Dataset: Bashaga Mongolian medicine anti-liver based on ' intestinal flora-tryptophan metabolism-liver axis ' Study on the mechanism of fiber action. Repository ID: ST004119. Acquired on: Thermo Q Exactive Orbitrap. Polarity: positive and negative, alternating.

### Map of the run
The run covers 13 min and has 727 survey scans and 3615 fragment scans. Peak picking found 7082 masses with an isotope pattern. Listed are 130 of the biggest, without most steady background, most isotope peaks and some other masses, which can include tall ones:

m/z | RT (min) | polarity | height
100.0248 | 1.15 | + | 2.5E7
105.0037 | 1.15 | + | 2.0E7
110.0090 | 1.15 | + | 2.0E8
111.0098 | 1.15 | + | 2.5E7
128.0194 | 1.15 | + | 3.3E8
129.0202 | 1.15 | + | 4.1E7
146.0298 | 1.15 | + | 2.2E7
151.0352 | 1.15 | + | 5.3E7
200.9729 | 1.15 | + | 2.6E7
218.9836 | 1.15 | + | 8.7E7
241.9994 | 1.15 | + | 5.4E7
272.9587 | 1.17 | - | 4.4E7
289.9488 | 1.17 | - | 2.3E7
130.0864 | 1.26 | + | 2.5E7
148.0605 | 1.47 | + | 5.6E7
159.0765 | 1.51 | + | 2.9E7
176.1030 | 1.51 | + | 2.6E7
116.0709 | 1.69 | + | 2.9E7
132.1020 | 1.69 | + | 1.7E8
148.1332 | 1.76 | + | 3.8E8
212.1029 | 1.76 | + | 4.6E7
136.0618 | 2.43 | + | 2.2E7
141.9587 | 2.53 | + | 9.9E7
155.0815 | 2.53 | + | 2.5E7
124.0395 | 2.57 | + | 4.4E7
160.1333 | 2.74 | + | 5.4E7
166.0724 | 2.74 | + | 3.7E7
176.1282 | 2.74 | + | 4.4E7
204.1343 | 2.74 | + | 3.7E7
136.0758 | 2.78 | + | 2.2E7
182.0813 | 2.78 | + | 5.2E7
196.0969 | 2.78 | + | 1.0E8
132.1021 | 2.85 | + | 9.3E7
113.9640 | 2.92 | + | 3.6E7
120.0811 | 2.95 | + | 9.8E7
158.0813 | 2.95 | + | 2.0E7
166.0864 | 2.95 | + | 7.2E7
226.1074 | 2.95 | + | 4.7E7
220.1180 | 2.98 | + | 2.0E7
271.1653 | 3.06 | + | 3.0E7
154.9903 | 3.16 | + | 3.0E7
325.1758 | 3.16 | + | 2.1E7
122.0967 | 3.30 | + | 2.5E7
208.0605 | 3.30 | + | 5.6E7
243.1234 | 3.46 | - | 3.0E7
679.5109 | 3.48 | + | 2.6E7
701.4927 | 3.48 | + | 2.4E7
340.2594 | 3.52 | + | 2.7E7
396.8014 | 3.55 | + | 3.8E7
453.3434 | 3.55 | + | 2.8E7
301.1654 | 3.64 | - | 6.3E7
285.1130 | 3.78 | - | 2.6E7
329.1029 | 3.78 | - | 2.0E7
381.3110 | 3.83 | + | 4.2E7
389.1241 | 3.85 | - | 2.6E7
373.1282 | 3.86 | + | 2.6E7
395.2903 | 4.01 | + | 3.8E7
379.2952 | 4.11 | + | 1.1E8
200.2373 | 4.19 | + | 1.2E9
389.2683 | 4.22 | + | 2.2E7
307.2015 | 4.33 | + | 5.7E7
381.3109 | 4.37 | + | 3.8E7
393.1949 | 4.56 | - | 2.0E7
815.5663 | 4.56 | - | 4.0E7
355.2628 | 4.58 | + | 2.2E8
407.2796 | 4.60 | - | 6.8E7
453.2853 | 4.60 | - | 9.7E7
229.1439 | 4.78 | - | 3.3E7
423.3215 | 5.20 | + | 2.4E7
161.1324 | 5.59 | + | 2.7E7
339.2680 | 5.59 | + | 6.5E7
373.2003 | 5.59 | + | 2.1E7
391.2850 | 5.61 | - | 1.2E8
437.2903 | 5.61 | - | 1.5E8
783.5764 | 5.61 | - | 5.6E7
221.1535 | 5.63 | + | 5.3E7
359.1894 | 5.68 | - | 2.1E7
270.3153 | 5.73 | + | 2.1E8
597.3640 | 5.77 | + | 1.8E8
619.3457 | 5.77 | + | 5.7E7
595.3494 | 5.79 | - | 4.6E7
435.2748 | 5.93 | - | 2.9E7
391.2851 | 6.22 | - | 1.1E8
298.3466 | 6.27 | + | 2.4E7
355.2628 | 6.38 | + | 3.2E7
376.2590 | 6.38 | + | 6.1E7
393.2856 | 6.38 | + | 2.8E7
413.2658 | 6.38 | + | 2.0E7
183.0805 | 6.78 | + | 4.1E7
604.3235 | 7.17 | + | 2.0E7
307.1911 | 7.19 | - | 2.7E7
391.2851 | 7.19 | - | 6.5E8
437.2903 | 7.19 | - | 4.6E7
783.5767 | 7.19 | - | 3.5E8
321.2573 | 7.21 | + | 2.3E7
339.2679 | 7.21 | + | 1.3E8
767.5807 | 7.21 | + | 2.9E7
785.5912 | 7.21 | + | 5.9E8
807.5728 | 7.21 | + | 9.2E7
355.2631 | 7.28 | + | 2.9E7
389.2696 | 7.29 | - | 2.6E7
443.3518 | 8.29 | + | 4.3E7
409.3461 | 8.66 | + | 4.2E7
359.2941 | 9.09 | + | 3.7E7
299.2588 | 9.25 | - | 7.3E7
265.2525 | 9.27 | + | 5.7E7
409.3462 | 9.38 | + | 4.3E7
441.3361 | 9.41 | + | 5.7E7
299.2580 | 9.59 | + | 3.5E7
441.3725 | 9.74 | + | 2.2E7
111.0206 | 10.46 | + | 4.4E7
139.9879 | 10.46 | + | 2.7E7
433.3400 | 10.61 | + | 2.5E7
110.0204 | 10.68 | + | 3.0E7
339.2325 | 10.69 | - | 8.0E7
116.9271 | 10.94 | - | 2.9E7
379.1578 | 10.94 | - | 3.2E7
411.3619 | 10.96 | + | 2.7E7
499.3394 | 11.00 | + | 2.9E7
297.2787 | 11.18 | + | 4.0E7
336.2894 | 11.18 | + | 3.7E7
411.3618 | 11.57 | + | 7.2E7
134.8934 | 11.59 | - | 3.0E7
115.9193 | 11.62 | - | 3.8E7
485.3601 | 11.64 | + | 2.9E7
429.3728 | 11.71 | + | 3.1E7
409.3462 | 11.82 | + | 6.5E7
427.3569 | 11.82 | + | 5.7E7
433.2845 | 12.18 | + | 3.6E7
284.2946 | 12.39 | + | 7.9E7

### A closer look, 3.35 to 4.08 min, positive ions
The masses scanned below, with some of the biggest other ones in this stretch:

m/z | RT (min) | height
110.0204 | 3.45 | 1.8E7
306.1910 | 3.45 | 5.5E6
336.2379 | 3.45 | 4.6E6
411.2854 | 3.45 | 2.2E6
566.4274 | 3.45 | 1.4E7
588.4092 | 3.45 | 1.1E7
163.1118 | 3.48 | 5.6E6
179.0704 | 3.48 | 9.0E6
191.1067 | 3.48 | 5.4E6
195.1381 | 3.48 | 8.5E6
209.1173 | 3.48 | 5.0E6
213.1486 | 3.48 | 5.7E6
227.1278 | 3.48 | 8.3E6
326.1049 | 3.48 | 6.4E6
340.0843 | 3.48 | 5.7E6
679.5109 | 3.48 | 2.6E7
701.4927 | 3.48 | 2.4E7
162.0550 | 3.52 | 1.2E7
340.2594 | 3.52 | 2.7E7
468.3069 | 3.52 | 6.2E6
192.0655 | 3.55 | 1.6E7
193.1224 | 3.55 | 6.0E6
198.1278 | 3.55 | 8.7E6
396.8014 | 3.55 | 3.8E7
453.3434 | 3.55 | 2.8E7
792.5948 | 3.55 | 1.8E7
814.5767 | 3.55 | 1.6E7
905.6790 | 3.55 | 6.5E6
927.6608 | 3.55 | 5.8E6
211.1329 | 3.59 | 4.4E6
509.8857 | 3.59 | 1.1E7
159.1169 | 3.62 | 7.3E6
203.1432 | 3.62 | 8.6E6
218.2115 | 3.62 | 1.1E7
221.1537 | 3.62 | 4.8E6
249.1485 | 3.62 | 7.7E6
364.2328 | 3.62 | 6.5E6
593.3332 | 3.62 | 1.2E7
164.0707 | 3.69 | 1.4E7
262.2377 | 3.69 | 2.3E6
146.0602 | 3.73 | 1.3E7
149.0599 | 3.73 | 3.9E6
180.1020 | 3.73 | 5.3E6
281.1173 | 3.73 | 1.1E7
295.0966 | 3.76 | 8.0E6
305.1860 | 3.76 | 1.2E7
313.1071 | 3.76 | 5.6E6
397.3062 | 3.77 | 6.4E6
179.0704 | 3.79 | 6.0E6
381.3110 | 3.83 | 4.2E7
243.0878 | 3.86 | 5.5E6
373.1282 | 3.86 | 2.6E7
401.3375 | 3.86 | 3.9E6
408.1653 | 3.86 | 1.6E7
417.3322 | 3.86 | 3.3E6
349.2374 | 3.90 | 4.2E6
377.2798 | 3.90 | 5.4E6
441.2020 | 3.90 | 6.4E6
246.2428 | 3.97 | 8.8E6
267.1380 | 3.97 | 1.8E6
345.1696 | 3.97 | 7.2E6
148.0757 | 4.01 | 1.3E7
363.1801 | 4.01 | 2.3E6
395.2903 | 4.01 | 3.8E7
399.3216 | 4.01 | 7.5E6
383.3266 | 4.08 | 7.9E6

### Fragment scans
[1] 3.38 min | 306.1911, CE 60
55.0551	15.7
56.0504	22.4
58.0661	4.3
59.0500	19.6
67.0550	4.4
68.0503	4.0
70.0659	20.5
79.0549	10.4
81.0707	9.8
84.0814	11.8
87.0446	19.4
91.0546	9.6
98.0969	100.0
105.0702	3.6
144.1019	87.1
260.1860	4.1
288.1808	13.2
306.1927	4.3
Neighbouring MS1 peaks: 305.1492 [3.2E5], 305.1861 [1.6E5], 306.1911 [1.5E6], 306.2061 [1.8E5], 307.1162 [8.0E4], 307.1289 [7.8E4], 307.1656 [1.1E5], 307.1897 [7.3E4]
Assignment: Likely formula C14H27NO6 ([M+H]+, ion C14H28NO6+). Likely class: Carboxylic acids and derivatives.
Assigned peaks: 55.0551: C4H7+; 56.0504: C3H6N+; 58.0661: C3H8N+; 59.0500: C3H7O+; 67.0550: C5H7+; 68.0503: C4H6N+; 70.0659: C4H8N+; 79.0549: C6H7+; 81.0707: C6H9+; 84.0814: C5H10N+; 87.0446: C4H7O2+; 91.0546: C7H7+; 98.0969: C6H12N+; 144.1019: C7H14NO2+; 260.1860: C13H26NO4+; 288.1808: C14H26NO5+; 306.1927: C14H28NO6+ precursor

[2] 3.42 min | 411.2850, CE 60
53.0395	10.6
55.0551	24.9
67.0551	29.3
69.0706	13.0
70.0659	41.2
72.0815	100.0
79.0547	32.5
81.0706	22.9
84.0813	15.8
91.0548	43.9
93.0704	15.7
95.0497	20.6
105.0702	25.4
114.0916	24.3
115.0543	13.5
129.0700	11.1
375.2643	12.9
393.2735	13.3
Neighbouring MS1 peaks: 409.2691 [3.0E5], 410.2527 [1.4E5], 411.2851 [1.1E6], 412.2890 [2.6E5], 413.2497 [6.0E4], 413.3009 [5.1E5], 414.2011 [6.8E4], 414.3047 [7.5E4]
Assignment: Likely formula C22H38N2O5 ([M+H]+, ion C22H39N2O5+).
Assigned peaks: 53.0395: C4H5+; 55.0551: C4H7+; 67.0551: C5H7+; 69.0706: C5H9+; 70.0659: C4H8N+; 72.0815: C4H10N+; 79.0547: C6H7+; 81.0706: C6H9+; 84.0813: C5H10N+; 91.0548: C7H7+; 93.0704: C7H9+; 95.0497: C6H7O+; 105.0702: C8H9+; 114.0916: C6H12NO+; 115.0543: C9H7+; 129.0700: C10H9+

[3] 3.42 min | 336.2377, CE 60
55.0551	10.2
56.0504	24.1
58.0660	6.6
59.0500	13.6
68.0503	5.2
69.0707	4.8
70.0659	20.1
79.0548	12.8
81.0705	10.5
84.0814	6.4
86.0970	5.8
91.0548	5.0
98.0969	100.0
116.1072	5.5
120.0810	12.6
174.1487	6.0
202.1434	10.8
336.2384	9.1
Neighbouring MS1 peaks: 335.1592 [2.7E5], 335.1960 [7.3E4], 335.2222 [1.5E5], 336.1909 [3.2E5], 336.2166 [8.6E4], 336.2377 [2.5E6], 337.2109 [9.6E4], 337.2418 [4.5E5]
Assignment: Likely formula C16H33NO6 ([M+H]+, ion C16H34NO6+).
Assigned peaks: 55.0551: C4H7+; 56.0504: C3H6N+; 58.0660: C3H8N+; 59.0500: C3H7O+; 68.0503: C4H6N+; 69.0707: C5H9+; 70.0659: C4H8N+; 79.0548: C6H7+; 81.0705: C6H9+; 84.0814: C5H10N+; 86.0970: C5H12N+; 91.0548: C7H7+; 98.0969: C6H12N+; 116.1072: C6H14NO+; 120.0810: C8H10N+; 174.1487: C9H20NO2+; 336.2384: C16H34NO6+ precursor

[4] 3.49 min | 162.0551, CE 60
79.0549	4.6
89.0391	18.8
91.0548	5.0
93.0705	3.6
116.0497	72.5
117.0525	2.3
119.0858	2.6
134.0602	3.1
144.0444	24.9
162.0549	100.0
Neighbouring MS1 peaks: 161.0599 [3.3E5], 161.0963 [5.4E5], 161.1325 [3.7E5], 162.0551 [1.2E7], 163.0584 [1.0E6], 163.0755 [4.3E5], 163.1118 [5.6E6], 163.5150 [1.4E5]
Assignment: Likely formula C9H7NO2 ([M+H]+, ion C9H8NO2+).
Assigned peaks: 79.0549: C6H7+; 89.0391: C7H5+; 91.0548: C7H7+; 116.0497: C8H6N+; 134.0602: C8H8NO+; 144.0444: C9H6NO+; 162.0549: C9H8NO2+ precursor

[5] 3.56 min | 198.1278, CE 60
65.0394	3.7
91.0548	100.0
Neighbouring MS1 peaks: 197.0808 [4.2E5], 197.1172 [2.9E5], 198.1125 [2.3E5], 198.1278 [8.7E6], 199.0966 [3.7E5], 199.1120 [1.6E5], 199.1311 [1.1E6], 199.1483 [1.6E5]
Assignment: Ion formula C14H16N+; adduct and structure open. Likely class: Benzene and substituted derivatives.
Assigned peaks: 91.0548: C7H7+

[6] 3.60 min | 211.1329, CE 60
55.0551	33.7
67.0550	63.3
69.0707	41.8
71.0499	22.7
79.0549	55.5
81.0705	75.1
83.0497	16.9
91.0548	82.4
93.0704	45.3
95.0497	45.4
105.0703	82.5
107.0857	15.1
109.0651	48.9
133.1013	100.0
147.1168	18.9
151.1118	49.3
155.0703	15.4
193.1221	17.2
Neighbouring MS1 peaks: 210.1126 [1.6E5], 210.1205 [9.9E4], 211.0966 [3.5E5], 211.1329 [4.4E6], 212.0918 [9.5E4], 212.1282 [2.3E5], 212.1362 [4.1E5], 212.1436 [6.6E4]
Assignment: Level 2: Jasmonic acid | C12H18O3 | [M+H]+ | CCC=CCC1C(=O)CCC1CC(=O)O. (Lipids and lipid-like molecules / Fatty Acyls).
Assigned peaks: 55.0551: C4H7+ (piece *C=CCC); 67.0550: C5H7+; 69.0707: C5H9+ (piece *CC=CCC); 71.0499: C4H7O+; 79.0549: C6H7+; 81.0705: C6H9+; 83.0497: C5H7O+; 91.0548: C7H7+; 93.0704: C7H9+; 95.0497: C6H7O+; 105.0703: C8H9+; 107.0857: C8H11+; 109.0651: C7H9O+; 133.1013: C10H13+; 147.1168: C11H15+; 151.1118: C10H15O+ (piece *C1CCC(=O)C1CC=CCC); 155.0703: C8H11O3+ (piece *CC1C(=O)CCC1CC(=O)O)

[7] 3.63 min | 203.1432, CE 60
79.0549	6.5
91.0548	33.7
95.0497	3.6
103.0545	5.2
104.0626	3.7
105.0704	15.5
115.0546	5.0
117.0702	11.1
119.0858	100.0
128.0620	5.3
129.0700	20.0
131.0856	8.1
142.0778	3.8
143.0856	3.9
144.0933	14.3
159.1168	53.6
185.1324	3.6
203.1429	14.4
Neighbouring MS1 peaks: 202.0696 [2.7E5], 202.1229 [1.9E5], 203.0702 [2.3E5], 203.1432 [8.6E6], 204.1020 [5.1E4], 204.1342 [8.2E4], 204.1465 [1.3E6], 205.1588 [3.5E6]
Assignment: Ion formula C14H19O+; adduct and structure open.
Assigned peaks: 79.0549: C6H7+; 91.0548: C7H7+; 103.0545: C8H7+; 105.0704: C8H9+; 115.0546: C9H7+; 117.0702: C9H9+; 119.0858: C9H11+; 129.0700: C10H9+; 131.0856: C10H11+; 144.0933: C11H12+•; 159.1168: C12H15+; 203.1429: C14H19O+ precursor

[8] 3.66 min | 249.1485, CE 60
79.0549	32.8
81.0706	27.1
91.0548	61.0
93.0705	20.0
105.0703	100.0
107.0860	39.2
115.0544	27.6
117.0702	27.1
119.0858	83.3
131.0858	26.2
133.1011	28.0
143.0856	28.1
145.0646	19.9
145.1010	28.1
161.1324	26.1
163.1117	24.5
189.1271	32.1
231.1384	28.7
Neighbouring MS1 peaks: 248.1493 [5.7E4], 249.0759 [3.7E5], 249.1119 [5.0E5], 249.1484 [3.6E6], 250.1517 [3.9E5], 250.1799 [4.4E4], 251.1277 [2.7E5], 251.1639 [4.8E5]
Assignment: Ion formula C15H21O3+; adduct and structure open.
Assigned peaks: 79.0549: C6H7+; 81.0706: C6H9+; 91.0548: C7H7+; 93.0705: C7H9+; 105.0703: C8H9+; 107.0860: C8H11+; 115.0544: C9H7+; 117.0702: C9H9+; 119.0858: C9H11+; 131.0858: C10H11+; 133.1011: C10H13+; 143.0856: C11H11+; 145.0646: C10H9O+; 145.1010: C11H13+; 161.1324: C12H17+; 163.1117: C11H15O+; 231.1384: C15H19O2+

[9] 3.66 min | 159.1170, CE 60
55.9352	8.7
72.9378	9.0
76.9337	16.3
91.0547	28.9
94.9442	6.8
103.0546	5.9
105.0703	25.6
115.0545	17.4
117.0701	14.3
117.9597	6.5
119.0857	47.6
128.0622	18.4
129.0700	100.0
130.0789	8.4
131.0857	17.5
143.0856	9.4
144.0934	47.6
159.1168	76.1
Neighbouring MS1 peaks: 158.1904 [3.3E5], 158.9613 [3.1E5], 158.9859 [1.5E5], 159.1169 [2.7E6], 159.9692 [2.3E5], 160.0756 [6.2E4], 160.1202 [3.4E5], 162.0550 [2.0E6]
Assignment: Appears at about the same time as scan 7, which has this ion among its fragments, so it may be a piece formed before the scan. Without that clue: Ion formula C12H15+; adduct and structure open.
Assigned peaks: 91.0547: C7H7+; 103.0546: C8H7+; 105.0703: C8H9+; 115.0545: C9H7+; 117.0701: C9H9+; 119.0857: C9H11+; 129.0700: C10H9+; 131.0857: C10H11+; 143.0856: C11H11+; 144.0934: C11H12+•; 159.1168: C12H15+ precursor

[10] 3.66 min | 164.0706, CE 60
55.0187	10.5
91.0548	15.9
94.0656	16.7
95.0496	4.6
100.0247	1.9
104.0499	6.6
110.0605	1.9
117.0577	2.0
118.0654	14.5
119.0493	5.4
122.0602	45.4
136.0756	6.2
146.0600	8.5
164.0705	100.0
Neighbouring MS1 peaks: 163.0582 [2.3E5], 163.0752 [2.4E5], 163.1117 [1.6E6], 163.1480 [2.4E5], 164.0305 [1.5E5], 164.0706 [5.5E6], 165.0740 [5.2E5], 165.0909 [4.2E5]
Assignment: Likely formula C9H9NO2 ([M+H]+, ion C9H10NO2+).
Ranked candidates for C9H9NO2 [M+H]+: O=C1CCc2cccc(O)c2N1 (0.25); 5-hydroxy-3,4-dihydro-2(1h)-quinolinone, O=C1CCc2c(O)cccc2N1 (0.11); O=C1CCc2cc(O)ccc2N1 (0.06); other (0.58)
Assigned peaks: 55.0187: C3H3O+; 91.0548: C7H7+; 94.0656: C6H8N+; 95.0496: C6H7O+; 104.0499: C7H6N+; 110.0605: C6H8NO+; 118.0654: C8H8N+; 119.0493: C8H7O+; 122.0602: C7H8NO+; 136.0756: C8H10NO+; 146.0600: C9H8NO+; 164.0705: C9H10NO2+ precursor

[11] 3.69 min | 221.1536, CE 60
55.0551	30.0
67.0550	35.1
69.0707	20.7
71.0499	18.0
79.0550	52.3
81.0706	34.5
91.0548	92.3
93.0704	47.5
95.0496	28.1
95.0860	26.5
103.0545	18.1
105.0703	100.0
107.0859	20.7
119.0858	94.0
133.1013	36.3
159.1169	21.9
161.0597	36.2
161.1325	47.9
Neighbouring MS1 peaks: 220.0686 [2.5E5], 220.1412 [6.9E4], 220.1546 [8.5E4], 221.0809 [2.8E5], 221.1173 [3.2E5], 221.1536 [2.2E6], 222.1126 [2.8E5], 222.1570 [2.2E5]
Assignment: Ion formula C14H21O2+; adduct and structure open.
Assigned peaks: 55.0551: C4H7+; 67.0550: C5H7+; 69.0707: C5H9+; 71.0499: C4H7O+; 79.0550: C6H7+; 81.0706: C6H9+; 91.0548: C7H7+; 93.0704: C7H9+; 95.0496: C6H7O+; 95.0860: C7H11+; 103.0545: C8H7+; 105.0703: C8H9+; 107.0859: C8H11+; 119.0858: C9H11+; 133.1013: C10H13+; 159.1169: C12H15+; 161.1325: C12H17+

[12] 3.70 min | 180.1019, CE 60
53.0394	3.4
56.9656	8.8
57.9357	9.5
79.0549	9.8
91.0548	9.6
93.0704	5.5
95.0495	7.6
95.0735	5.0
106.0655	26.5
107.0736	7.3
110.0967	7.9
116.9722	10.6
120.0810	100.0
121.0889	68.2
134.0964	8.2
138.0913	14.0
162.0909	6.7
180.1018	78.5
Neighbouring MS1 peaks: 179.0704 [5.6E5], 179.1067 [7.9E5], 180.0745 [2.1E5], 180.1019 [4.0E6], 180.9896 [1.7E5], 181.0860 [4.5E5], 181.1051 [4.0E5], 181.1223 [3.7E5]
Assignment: Ion formula C10H14NO2+; adduct and structure open. Likely class: Pyridines and derivatives.
Assigned peaks: 79.0549: C6H7+; 91.0548: C7H7+; 93.0704: C7H9+; 95.0495: C6H7O+; 106.0655: C7H8N+; 110.0967: C7H12N+; 120.0810: C8H10N+; 121.0889: C8H11N+•; 134.0964: C9H12N+; 138.0913: C8H12NO+; 180.1018: C10H14NO2+ precursor

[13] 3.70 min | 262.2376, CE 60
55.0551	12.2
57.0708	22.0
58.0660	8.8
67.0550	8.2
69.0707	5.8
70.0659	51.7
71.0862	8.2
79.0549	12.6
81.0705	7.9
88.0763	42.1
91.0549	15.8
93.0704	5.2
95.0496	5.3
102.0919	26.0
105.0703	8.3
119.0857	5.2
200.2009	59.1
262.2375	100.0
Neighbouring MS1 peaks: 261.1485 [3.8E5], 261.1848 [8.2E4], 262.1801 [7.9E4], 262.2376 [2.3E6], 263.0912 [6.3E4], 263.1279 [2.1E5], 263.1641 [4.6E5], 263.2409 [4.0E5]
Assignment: Ion formula C14H32NO3+; adduct and structure open. This ion alone may not settle the call.
Assigned peaks: 55.0551: C4H7+; 57.0708: C4H9+; 58.0660: C3H8N+; 67.0550: C5H7+; 69.0707: C5H9+; 70.0659: C4H8N+; 71.0862: C5H11+; 79.0549: C6H7+; 81.0705: C6H9+; 88.0763: C4H10NO+; 91.0549: C7H7+; 93.0704: C7H9+; 95.0496: C6H7O+; 102.0919: C5H12NO+; 105.0703: C8H9+; 119.0857: C9H11+; 200.2009: C12H26NO+; 262.2375: C14H32NO3+ precursor

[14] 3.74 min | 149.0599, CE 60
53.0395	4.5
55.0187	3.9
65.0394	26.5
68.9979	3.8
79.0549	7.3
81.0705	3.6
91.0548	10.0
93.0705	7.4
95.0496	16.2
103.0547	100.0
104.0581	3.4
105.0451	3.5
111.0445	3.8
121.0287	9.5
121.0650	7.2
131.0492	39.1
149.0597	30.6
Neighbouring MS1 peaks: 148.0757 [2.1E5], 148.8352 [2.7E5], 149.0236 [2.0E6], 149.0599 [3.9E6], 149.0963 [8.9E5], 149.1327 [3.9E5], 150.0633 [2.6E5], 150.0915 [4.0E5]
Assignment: Likely formula C9H8O2 ([M+H]+, ion C9H9O2+).
Assigned peaks: 53.0395: C4H5+; 65.0394: C5H5+; 79.0549: C6H7+; 91.0548: C7H7+; 93.0705: C7H9+; 95.0496: C6H7O+; 103.0547: C8H7+; 121.0287: C7H5O2+; 121.0650: C8H9O+; 131.0492: C9H7O+; 149.0597: C9H9O2+ precursor

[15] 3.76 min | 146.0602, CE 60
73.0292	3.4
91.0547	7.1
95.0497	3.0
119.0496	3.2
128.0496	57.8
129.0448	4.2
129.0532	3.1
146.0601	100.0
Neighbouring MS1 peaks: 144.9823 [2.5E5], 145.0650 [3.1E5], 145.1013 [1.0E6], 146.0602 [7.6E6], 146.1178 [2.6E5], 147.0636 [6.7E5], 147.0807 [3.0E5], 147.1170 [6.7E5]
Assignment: Ion formula C9H8NO+; adduct and structure open. Likely class: Isoquinolines and derivatives.
Assigned peaks: 91.0547: C7H7+; 119.0496: C8H7O+; 128.0496: C9H6N+; 146.0601: C9H8NO+ precursor

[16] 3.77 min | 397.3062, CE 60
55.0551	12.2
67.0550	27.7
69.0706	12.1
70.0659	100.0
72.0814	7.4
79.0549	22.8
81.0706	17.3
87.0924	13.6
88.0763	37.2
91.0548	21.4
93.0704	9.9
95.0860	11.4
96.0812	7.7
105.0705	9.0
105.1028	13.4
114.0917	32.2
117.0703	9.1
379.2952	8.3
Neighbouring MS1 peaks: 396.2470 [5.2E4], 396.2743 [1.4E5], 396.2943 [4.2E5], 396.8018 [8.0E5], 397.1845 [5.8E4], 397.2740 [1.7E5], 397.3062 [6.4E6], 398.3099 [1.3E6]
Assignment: Tentative composition C22H41N2O4+.
Assigned peaks: 55.0551: C4H7+; 67.0550: C5H7+; 69.0706: C5H9+; 70.0659: C4H8N+; 72.0814: C4H10N+; 79.0549: C6H7+; 81.0706: C6H9+; 87.0924: C4H11N2+; 88.0763: C4H10NO+; 91.0548: C7H7+; 93.0704: C7H9+; 95.0860: C7H11+; 96.0812: C6H10N+; 105.0705: C8H9+; 105.1028: C4H13N2O+; 114.0917: C6H12NO+; 117.0703: C9H9+

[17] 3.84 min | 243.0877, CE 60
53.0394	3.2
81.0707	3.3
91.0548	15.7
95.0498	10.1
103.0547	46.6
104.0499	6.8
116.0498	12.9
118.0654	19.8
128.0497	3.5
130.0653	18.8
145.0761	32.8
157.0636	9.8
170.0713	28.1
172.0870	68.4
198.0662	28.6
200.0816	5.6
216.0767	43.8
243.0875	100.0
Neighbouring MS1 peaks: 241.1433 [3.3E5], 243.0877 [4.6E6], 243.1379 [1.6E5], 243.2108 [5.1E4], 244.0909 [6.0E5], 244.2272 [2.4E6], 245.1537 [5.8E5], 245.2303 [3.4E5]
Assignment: Neutral formula C12H10N4O2 ([M+H]+); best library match lumichrome, SMILES c12nc3cc(C)c(C)cc3nc1c(=O)[nH]c(=O)[nH]2.
Assigned peaks: 91.0548: C7H7+; 95.0498: C6H7O+; 103.0547: C8H7+; 104.0499: C7H6N+; 116.0498: C8H6N+; 118.0654: C8H8N+; 130.0653: C9H8N+; 145.0761: C9H9N2+; 157.0636: C9H7N3+•; 170.0713: C10H8N3+; 172.0870: C10H10N3+; 198.0662: C11H8N3O+; 216.0767: C11H10N3O2+; 243.0875: C12H11N4O2+ precursor

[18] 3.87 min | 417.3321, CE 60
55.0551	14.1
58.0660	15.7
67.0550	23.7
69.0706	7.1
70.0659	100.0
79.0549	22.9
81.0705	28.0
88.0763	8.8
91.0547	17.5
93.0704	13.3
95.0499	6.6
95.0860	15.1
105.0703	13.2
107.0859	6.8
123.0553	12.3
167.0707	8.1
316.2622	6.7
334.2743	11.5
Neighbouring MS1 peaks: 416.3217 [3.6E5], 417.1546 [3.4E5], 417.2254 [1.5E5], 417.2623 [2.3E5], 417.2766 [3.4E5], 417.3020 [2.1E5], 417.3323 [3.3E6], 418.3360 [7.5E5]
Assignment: Ion formula C22H45N2O5+; adduct and structure open. This ion alone may not settle the call.
Assigned peaks: 55.0551: C4H7+; 58.0660: C3H8N+; 67.0550: C5H7+; 69.0706: C5H9+; 70.0659: C4H8N+; 79.0549: C6H7+; 81.0705: C6H9+; 88.0763: C4H10NO+; 91.0547: C7H7+; 93.0704: C7H9+; 95.0499: C6H7O+; 95.0860: C7H11+; 105.0703: C8H9+; 107.0859: C8H11+; 123.0553: C6H7N2O+; 167.0707: C9H11O3+

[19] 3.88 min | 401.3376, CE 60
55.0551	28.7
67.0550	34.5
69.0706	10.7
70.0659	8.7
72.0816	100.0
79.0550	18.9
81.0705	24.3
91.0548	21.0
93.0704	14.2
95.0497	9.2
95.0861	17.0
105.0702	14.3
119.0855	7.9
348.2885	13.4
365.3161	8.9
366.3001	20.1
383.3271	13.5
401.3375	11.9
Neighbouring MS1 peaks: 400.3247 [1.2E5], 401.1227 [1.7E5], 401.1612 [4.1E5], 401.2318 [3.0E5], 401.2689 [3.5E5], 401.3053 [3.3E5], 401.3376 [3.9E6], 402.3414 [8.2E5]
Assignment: Likely formula C22H44N2O4 ([M+H]+, ion C22H45N2O4+).
Assigned peaks: 55.0551: C4H7+; 67.0550: C5H7+; 69.0706: C5H9+; 70.0659: C4H8N+; 72.0816: C4H10N+; 79.0550: C6H7+; 81.0705: C6H9+; 91.0548: C7H7+; 93.0704: C7H9+; 95.0497: C6H7O+; 95.0861: C7H11+; 105.0702: C8H9+; 119.0855: C9H11+; 401.3375: C22H45N2O4+ precursor

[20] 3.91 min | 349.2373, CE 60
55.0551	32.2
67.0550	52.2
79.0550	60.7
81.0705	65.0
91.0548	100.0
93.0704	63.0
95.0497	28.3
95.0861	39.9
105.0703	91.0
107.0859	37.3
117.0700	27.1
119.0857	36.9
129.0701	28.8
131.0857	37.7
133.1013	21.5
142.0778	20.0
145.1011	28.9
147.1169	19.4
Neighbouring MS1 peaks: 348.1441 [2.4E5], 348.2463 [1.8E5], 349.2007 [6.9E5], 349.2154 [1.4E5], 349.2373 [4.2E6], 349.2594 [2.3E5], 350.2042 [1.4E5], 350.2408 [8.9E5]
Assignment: Ion formula C21H33O4+; adduct and structure open.
Assigned peaks: 55.0551: C4H7+; 67.0550: C5H7+; 79.0550: C6H7+; 81.0705: C6H9+; 91.0548: C7H7+; 93.0704: C7H9+; 95.0497: C6H7O+; 95.0861: C7H11+; 105.0703: C8H9+; 107.0859: C8H11+; 117.0700: C9H9+; 119.0857: C9H11+; 129.0701: C10H9+; 131.0857: C10H11+; 133.1013: C10H13+; 142.0778: C11H10+•; 145.1011: C11H13+; 147.1169: C11H15+

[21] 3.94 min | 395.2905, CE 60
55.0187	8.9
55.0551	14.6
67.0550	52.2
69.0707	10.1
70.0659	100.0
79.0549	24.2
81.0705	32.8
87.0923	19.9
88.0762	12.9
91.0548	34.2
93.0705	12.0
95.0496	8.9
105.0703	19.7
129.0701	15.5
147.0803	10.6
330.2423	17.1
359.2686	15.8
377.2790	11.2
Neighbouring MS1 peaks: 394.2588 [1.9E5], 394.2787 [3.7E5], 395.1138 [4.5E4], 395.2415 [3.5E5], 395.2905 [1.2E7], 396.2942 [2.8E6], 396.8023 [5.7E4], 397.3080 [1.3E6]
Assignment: Tentative composition C22H39N2O4+.
Assigned peaks: 55.0187: C3H3O+; 55.0551: C4H7+; 67.0550: C5H7+; 69.0707: C5H9+; 70.0659: C4H8N+; 79.0549: C6H7+; 81.0705: C6H9+; 87.0923: C4H11N2+; 88.0762: C4H10NO+; 91.0548: C7H7+; 93.0705: C7H9+; 95.0496: C6H7O+; 105.0703: C8H9+; 129.0701: C10H9+; 147.0803: C10H11O+

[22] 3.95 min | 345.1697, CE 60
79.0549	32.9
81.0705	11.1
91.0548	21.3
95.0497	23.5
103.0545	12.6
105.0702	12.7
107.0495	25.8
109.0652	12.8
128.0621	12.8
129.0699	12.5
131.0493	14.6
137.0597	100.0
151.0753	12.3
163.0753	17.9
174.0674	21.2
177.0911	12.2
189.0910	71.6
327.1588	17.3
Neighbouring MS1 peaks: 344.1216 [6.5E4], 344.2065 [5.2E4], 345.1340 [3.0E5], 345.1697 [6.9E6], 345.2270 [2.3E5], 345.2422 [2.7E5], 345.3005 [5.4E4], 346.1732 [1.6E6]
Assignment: Ion formula C20H25O5+; adduct and structure open.
Assigned peaks: 79.0549: C6H7+; 81.0705: C6H9+; 91.0548: C7H7+; 95.0497: C6H7O+; 103.0545: C8H7+; 105.0702: C8H9+; 107.0495: C7H7O+; 109.0652: C7H9O+; 128.0621: C10H8+•; 129.0699: C10H9+; 131.0493: C9H7O+; 137.0597: C8H9O2+; 151.0753: C9H11O2+; 163.0753: C10H11O2+; 174.0674: C11H10O2+•; 177.0911: C11H13O2+; 189.0910: C12H13O2+

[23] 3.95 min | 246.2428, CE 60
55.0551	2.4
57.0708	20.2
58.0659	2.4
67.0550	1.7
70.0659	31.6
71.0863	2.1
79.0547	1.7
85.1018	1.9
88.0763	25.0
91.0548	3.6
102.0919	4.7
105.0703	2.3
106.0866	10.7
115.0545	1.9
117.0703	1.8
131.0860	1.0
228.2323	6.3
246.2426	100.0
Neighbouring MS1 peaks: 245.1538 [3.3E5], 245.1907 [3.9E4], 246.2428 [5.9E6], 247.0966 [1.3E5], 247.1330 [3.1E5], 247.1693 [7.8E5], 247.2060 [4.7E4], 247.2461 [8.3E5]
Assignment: Ion formula C14H32NO2+; adduct and structure open.
Assigned peaks: 55.0551: C4H7+; 57.0708: C4H9+; 67.0550: C5H7+; 71.0863: C5H11+; 79.0547: C6H7+; 85.1018: C6H13+; 228.2323: C14H30NO+; 246.2426: C14H32NO2+ precursor

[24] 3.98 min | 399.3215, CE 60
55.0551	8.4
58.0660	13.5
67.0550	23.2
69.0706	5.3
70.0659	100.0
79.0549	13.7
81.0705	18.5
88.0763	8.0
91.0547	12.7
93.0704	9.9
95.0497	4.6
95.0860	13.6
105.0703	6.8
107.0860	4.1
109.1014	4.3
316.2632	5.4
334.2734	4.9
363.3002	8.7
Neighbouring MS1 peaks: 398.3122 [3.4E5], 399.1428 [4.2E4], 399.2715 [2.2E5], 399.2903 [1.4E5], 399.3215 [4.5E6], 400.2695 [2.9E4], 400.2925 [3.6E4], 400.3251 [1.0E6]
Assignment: Likely formula C22H42N2O4 ([M+H]+, ion C22H43N2O4+).
Assigned peaks: 55.0551: C4H7+; 58.0660: C3H8N+; 67.0550: C5H7+; 69.0706: C5H9+; 70.0659: C4H8N+; 79.0549: C6H7+; 81.0705: C6H9+; 88.0763: C4H10NO+; 91.0547: C7H7+; 93.0704: C7H9+; 95.0497: C6H7O+; 95.0860: C7H11+; 105.0703: C8H9+; 107.0860: C8H11+; 109.1014: C8H13+

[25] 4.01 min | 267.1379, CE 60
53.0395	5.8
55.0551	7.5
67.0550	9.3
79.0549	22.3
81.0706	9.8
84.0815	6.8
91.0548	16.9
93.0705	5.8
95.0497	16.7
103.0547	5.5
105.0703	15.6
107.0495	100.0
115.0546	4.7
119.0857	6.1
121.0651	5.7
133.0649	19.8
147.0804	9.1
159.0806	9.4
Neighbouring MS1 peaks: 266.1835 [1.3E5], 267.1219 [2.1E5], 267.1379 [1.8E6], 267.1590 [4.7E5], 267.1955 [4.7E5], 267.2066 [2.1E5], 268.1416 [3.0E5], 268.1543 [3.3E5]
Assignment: Ion formula C18H19O2+; adduct and structure open.
Assigned peaks: 53.0395: C4H5+; 55.0551: C4H7+; 67.0550: C5H7+; 79.0549: C6H7+; 81.0706: C6H9+; 91.0548: C7H7+; 93.0705: C7H9+; 95.0497: C6H7O+; 103.0547: C8H7+; 105.0703: C8H9+; 107.0495: C7H7O+; 115.0546: C9H7+; 119.0857: C9H11+; 121.0651: C8H9O+; 133.0649: C9H9O+; 147.0804: C10H11O+; 159.0806: C11H11O+

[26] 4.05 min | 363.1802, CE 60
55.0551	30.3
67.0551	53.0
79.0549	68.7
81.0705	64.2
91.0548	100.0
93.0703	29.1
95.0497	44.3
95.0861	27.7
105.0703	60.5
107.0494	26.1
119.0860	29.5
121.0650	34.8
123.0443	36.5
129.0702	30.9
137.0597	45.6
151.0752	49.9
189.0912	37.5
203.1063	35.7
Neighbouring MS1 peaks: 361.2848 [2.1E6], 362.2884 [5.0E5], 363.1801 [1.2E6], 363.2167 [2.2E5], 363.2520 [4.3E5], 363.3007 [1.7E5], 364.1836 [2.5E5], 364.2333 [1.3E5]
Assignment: Likely formula C20H26O6 ([M+H]+, ion C20H27O6+).
Ranked candidates for C20H26O6 [M+H]+: Secoisolariciresinol, COc1cc(CC(CO)C(CO)Cc2ccc(O)c(OC)c2)ccc1O (0.18); COc1cc(C(O)C(C)C(C)C(O)c2ccc(O)c(OC)c2)ccc1O (0.07); COc1cc(CCC(O)CC(O)CCc2ccc(O)c(O)c2)ccc1O (0.04); CC1CCC23COC(=O)C2=CC(O)CC3C1(C)CCC1=CC(=O)OC1O (0.03); other (0.68)
Assigned peaks: 55.0551: C4H7+; 67.0551: C5H7+; 79.0549: C6H7+; 81.0705: C6H9+; 91.0548: C7H7+; 93.0703: C7H9+; 95.0497: C6H7O+; 95.0861: C7H11+; 105.0703: C8H9+; 107.0494: C7H7O+; 119.0860: C9H11+; 121.0650: C8H9O+; 123.0443: C7H7O2+; 129.0702: C10H9+; 137.0597: C8H9O2+; 151.0752: C9H11O2+; 189.0912: C12H13O2+

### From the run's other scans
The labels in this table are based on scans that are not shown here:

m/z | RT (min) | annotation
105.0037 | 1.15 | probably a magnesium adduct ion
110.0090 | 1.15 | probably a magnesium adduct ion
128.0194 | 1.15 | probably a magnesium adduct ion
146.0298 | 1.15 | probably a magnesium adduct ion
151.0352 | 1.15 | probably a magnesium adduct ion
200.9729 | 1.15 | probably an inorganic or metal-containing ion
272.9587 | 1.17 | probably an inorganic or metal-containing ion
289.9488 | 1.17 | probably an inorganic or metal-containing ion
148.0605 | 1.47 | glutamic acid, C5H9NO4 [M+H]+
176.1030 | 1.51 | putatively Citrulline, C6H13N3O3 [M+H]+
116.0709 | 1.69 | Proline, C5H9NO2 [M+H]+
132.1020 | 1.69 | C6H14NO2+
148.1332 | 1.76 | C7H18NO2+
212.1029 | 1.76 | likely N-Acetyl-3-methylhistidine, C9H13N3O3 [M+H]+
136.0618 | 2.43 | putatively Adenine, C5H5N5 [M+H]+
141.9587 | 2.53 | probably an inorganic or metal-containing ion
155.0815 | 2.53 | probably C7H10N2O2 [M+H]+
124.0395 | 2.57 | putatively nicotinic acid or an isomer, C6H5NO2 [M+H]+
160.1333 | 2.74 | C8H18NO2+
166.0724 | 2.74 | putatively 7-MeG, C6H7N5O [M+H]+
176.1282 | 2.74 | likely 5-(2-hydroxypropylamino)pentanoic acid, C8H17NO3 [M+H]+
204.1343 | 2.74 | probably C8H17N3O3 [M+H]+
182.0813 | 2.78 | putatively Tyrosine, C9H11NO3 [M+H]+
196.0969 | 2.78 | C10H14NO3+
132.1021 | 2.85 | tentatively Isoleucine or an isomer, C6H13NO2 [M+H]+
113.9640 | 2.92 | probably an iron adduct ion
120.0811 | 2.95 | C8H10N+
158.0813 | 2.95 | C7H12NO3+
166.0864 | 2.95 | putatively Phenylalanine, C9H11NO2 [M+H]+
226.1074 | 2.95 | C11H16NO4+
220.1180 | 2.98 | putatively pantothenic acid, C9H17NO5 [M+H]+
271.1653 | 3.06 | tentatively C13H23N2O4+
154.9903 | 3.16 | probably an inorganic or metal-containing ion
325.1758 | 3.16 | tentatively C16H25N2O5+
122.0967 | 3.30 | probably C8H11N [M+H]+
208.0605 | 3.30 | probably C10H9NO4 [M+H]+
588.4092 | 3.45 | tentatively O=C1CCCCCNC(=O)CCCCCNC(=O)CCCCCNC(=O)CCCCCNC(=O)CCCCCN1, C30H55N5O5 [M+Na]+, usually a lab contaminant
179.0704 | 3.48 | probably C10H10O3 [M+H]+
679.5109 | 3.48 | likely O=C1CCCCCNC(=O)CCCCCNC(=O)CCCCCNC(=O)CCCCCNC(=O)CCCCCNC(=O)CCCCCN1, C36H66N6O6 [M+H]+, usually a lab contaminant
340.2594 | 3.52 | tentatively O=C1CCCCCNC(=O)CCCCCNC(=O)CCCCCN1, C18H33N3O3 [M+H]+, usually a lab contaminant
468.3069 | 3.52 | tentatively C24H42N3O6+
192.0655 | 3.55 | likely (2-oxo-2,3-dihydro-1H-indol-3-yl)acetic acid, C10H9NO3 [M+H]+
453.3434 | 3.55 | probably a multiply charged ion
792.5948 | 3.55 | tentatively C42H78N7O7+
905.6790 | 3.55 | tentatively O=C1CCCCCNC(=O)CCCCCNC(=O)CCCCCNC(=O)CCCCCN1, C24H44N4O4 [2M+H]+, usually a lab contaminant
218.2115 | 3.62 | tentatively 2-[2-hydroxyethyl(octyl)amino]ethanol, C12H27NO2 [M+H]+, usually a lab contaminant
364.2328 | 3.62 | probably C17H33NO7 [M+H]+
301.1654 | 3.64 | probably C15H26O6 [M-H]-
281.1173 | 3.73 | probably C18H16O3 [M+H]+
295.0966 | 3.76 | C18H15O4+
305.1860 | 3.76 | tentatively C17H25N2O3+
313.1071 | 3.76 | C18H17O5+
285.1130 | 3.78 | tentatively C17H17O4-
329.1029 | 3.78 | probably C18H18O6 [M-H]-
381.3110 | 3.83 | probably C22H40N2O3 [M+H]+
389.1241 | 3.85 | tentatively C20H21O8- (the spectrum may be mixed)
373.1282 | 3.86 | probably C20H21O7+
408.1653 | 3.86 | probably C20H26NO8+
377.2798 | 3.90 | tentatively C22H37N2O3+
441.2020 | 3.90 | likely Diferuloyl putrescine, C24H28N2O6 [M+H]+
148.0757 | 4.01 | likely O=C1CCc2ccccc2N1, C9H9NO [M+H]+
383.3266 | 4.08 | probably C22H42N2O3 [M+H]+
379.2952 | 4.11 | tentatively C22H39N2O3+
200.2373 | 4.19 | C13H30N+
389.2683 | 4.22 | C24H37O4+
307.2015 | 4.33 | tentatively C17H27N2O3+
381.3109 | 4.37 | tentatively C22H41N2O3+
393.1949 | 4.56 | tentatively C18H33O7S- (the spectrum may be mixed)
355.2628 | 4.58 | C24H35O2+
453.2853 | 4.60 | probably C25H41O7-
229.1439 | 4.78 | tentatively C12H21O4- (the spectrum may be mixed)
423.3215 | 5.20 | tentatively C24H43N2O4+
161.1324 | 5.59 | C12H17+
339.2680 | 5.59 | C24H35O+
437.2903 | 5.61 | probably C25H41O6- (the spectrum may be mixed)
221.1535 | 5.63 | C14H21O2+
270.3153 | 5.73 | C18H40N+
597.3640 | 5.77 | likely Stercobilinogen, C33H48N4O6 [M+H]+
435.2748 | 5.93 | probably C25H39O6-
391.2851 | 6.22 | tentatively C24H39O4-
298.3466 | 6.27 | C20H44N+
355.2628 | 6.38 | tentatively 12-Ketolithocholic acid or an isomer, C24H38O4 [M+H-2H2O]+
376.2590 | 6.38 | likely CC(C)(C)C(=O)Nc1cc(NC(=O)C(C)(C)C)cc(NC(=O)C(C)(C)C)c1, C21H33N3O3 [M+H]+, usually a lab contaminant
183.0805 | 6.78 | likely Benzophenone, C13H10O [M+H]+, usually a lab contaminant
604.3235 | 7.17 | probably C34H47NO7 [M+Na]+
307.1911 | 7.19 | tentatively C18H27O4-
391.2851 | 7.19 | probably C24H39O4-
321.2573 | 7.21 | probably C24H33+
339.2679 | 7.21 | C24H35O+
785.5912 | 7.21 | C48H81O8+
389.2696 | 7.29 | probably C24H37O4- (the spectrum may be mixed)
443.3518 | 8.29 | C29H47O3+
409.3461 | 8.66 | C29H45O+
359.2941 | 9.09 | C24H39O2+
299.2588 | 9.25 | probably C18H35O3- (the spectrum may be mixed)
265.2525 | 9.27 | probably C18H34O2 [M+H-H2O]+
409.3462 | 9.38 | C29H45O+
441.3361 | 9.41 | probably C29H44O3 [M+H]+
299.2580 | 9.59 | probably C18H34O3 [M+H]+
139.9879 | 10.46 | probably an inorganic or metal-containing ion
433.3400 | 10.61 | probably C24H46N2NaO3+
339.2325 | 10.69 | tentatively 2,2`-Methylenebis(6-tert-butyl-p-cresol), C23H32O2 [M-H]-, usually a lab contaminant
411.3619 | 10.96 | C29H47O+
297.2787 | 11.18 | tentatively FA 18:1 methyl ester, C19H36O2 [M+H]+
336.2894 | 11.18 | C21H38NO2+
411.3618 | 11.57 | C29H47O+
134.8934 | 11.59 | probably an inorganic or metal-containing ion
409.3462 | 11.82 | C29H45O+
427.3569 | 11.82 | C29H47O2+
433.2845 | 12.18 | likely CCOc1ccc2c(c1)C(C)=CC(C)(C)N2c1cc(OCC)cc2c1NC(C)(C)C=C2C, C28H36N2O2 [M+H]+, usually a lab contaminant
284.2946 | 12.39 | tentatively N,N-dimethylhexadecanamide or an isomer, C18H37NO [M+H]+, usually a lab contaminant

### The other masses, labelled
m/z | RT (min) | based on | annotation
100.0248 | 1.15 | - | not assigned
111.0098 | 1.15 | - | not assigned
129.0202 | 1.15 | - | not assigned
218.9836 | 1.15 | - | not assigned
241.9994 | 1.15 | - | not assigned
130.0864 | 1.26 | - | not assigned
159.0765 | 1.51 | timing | probably [M+H-NH3]+ of the molecule that gives 176.1030 (putatively Citrulline)
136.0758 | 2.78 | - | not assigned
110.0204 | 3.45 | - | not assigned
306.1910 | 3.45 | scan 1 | probably C14H27NO6 [M+H]+
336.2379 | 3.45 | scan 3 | probably C16H33NO6 [M+H]+
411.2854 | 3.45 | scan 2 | probably C22H38N2O5 [M+H]+
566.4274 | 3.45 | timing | probably [M+H]+ of the molecule that gives 588.4092 (C30H55N5O5), usually a lab contaminant
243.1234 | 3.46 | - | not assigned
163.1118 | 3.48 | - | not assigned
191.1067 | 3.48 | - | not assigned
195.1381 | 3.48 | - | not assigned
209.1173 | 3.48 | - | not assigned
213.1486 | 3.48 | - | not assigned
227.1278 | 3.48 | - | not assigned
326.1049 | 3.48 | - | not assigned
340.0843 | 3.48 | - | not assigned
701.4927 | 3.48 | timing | probably [M+Na]+ of the molecule that gives 679.5109 (C36H66N6O6), usually a lab contaminant
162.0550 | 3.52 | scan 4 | probably C9H7NO2 [M+H]+
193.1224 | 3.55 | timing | probably [M+H-H2O]+ of the molecule that gives 211.1329 (putatively Jasmonic acid)
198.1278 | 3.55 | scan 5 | C14H16N+
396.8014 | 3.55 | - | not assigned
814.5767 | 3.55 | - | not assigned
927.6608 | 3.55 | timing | probably [2M+Na]+ of the molecule that gives 905.6790 (tentatively O=C1CCCCCNC(=O)CCCCCNC(=O)CCCCCNC(=O)CCCCCN1), usually a lab contaminant
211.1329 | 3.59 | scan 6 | putatively Jasmonic acid, C12H18O3 [M+H]+
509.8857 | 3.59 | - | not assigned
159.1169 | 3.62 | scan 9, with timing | C12H15+, probably an in-source fragment of the molecule that gives 221.1537 (C14H21O2+)
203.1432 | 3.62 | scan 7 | C14H19O+
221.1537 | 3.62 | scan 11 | C14H21O2+
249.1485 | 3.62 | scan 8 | C15H21O3+
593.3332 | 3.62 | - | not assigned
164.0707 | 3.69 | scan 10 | probably C9H9NO2 [M+H]+
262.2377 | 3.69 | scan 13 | probably C14H32NO3+
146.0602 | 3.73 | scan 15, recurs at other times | C9H8NO+ (perhaps background, or a peak's tail)
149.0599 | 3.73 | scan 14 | probably C9H8O2 [M+H]+
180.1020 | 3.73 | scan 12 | C10H14NO2+
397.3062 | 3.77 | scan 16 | tentatively C22H41N2O4+
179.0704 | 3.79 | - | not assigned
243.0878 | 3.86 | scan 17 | putatively lumichrome, C12H10N4O2 [M+H]+
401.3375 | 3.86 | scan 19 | probably C22H44N2O4 [M+H]+
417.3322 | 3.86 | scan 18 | probably C22H45N2O5+
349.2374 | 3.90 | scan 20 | C21H33O4+
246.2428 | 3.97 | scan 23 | C14H32NO2+
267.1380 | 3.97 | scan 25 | C18H19O2+
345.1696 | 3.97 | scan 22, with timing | probably [M+H-H2O]+ of the molecule that gives 363.1801 (C20H26O6)
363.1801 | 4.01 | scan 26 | probably C20H26O6 [M+H]+
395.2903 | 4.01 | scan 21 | tentatively C22H39N2O4+
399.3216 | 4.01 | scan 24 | probably C22H42N2O4 [M+H]+
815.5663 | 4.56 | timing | probably [2M-H]- of the molecule that gives 453.2853 (C24H40O5)
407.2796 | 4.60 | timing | probably [M-H]- of the molecule that gives 453.2853 (C24H40O5)
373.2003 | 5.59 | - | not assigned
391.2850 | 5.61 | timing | probably [M-H]- of the molecule that gives 437.2903 (C24H40O4)
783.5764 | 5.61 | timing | probably [2M-H]- of the molecule that gives 437.2903 (C24H40O4)
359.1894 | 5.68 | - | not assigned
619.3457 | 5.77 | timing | probably [M+Na]+ of the molecule that gives 597.3640 (likely Stercobilinogen)
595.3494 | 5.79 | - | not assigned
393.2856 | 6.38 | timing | probably [M+NH4]+ of the molecule that gives 376.2590 (C21H33N3O3), usually a lab contaminant
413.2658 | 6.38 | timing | probably [M+Na]+ of the molecule that gives 355.2628 (tentatively 12-Ketolithocholic acid or an isomer)
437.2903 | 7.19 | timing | probably [M+HCOO]- of the molecule that gives 391.2851 (C24H40O4)
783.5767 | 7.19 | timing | probably [2M-H]- of the molecule that gives 391.2851 (C24H40O4)
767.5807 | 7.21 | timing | probably [M+H-H2O]+ of the molecule that gives 785.5912 (C48H80O8)
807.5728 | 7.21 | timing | probably [M+Na]+ of the molecule that gives 785.5912 (C48H80O8)
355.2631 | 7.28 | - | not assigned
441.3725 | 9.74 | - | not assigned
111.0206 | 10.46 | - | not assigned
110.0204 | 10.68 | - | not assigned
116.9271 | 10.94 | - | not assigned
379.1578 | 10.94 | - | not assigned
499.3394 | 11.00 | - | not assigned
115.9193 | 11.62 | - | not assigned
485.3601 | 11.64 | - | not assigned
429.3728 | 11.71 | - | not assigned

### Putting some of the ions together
- At 1.51 min, 2 masses probably come from one molecule, putatively Citrulline (C6H13N3O3): 176.1030 [M+H]+ and 159.0765 [M+H-NH3]+.
- At 3.45 min, 2 masses probably come from one molecule, tentatively O=C1CCCCCNC(=O)CCCCCNC(=O)CCCCCNC(=O)CCCCCNC(=O)CCCCCN1 (C30H55N5O5), usually a lab contaminant: 588.4092 [M+Na]+ and 566.4274 [M+H]+.
- At 3.48 min, 2 masses probably come from one molecule, likely O=C1CCCCCNC(=O)CCCCCNC(=O)CCCCCNC(=O)CCCCCNC(=O)CCCCCNC(=O)CCCCCN1 (C36H66N6O6), usually a lab contaminant: 679.5109 [M+H]+ and 701.4927 [M+Na]+.
- At 3.55 min, 2 masses probably come from one molecule, tentatively O=C1CCCCCNC(=O)CCCCCNC(=O)CCCCCNC(=O)CCCCCN1 (C24H44N4O4), usually a lab contaminant: 905.6790 [2M+H]+ and 927.6608 [2M+Na]+.
- At 3.59 min, 2 masses probably come from one molecule, putatively Jasmonic acid (C12H18O3): 211.1329 [M+H]+ and 193.1224 [M+H-H2O]+.
- At 4.01 min, 2 masses probably come from one molecule, C20H26O6: 363.1801 [M+H]+ and 345.1696 [M+H-H2O]+.
- At 4.60 min, 3 masses probably come from one molecule, C24H40O5: 453.2853 [M+HCOO]-, 407.2796 [M-H]- and 815.5663 [2M-H]-.
- At 5.61 min, 3 masses probably come from one molecule, C24H40O4: 437.2903 [M+HCOO]-, 391.2850 [M-H]- and 783.5764 [2M-H]-.
- At 5.77 min, 2 masses probably come from one molecule, likely Stercobilinogen (C33H48N4O6): 597.3640 [M+H]+ and 619.3457 [M+Na]+.
- At 6.38 min, 2 masses probably come from one molecule, likely CC(C)(C)C(=O)Nc1cc(NC(=O)C(C)(C)C)cc(NC(=O)C(C)(C)C)c1 (C21H33N3O3), usually a lab contaminant: 376.2590 [M+H]+ and 393.2856 [M+NH4]+.
- At 6.38 min, 2 masses probably come from one molecule, tentatively 12-Ketolithocholic acid or an isomer (C24H38O4): 355.2628 [M+H-2H2O]+ and 413.2658 [M+Na]+.
- At 7.19 min, 3 masses probably come from one molecule, C24H40O4: 391.2851 [M-H]-, 437.2903 [M+HCOO]- and 783.5767 [2M-H]-.
- At 7.21 min, 3 masses probably come from one molecule, C48H80O8: 785.5912 [M+H]+, 807.5728 [M+Na]+ and 767.5807 [M+H-H2O]+.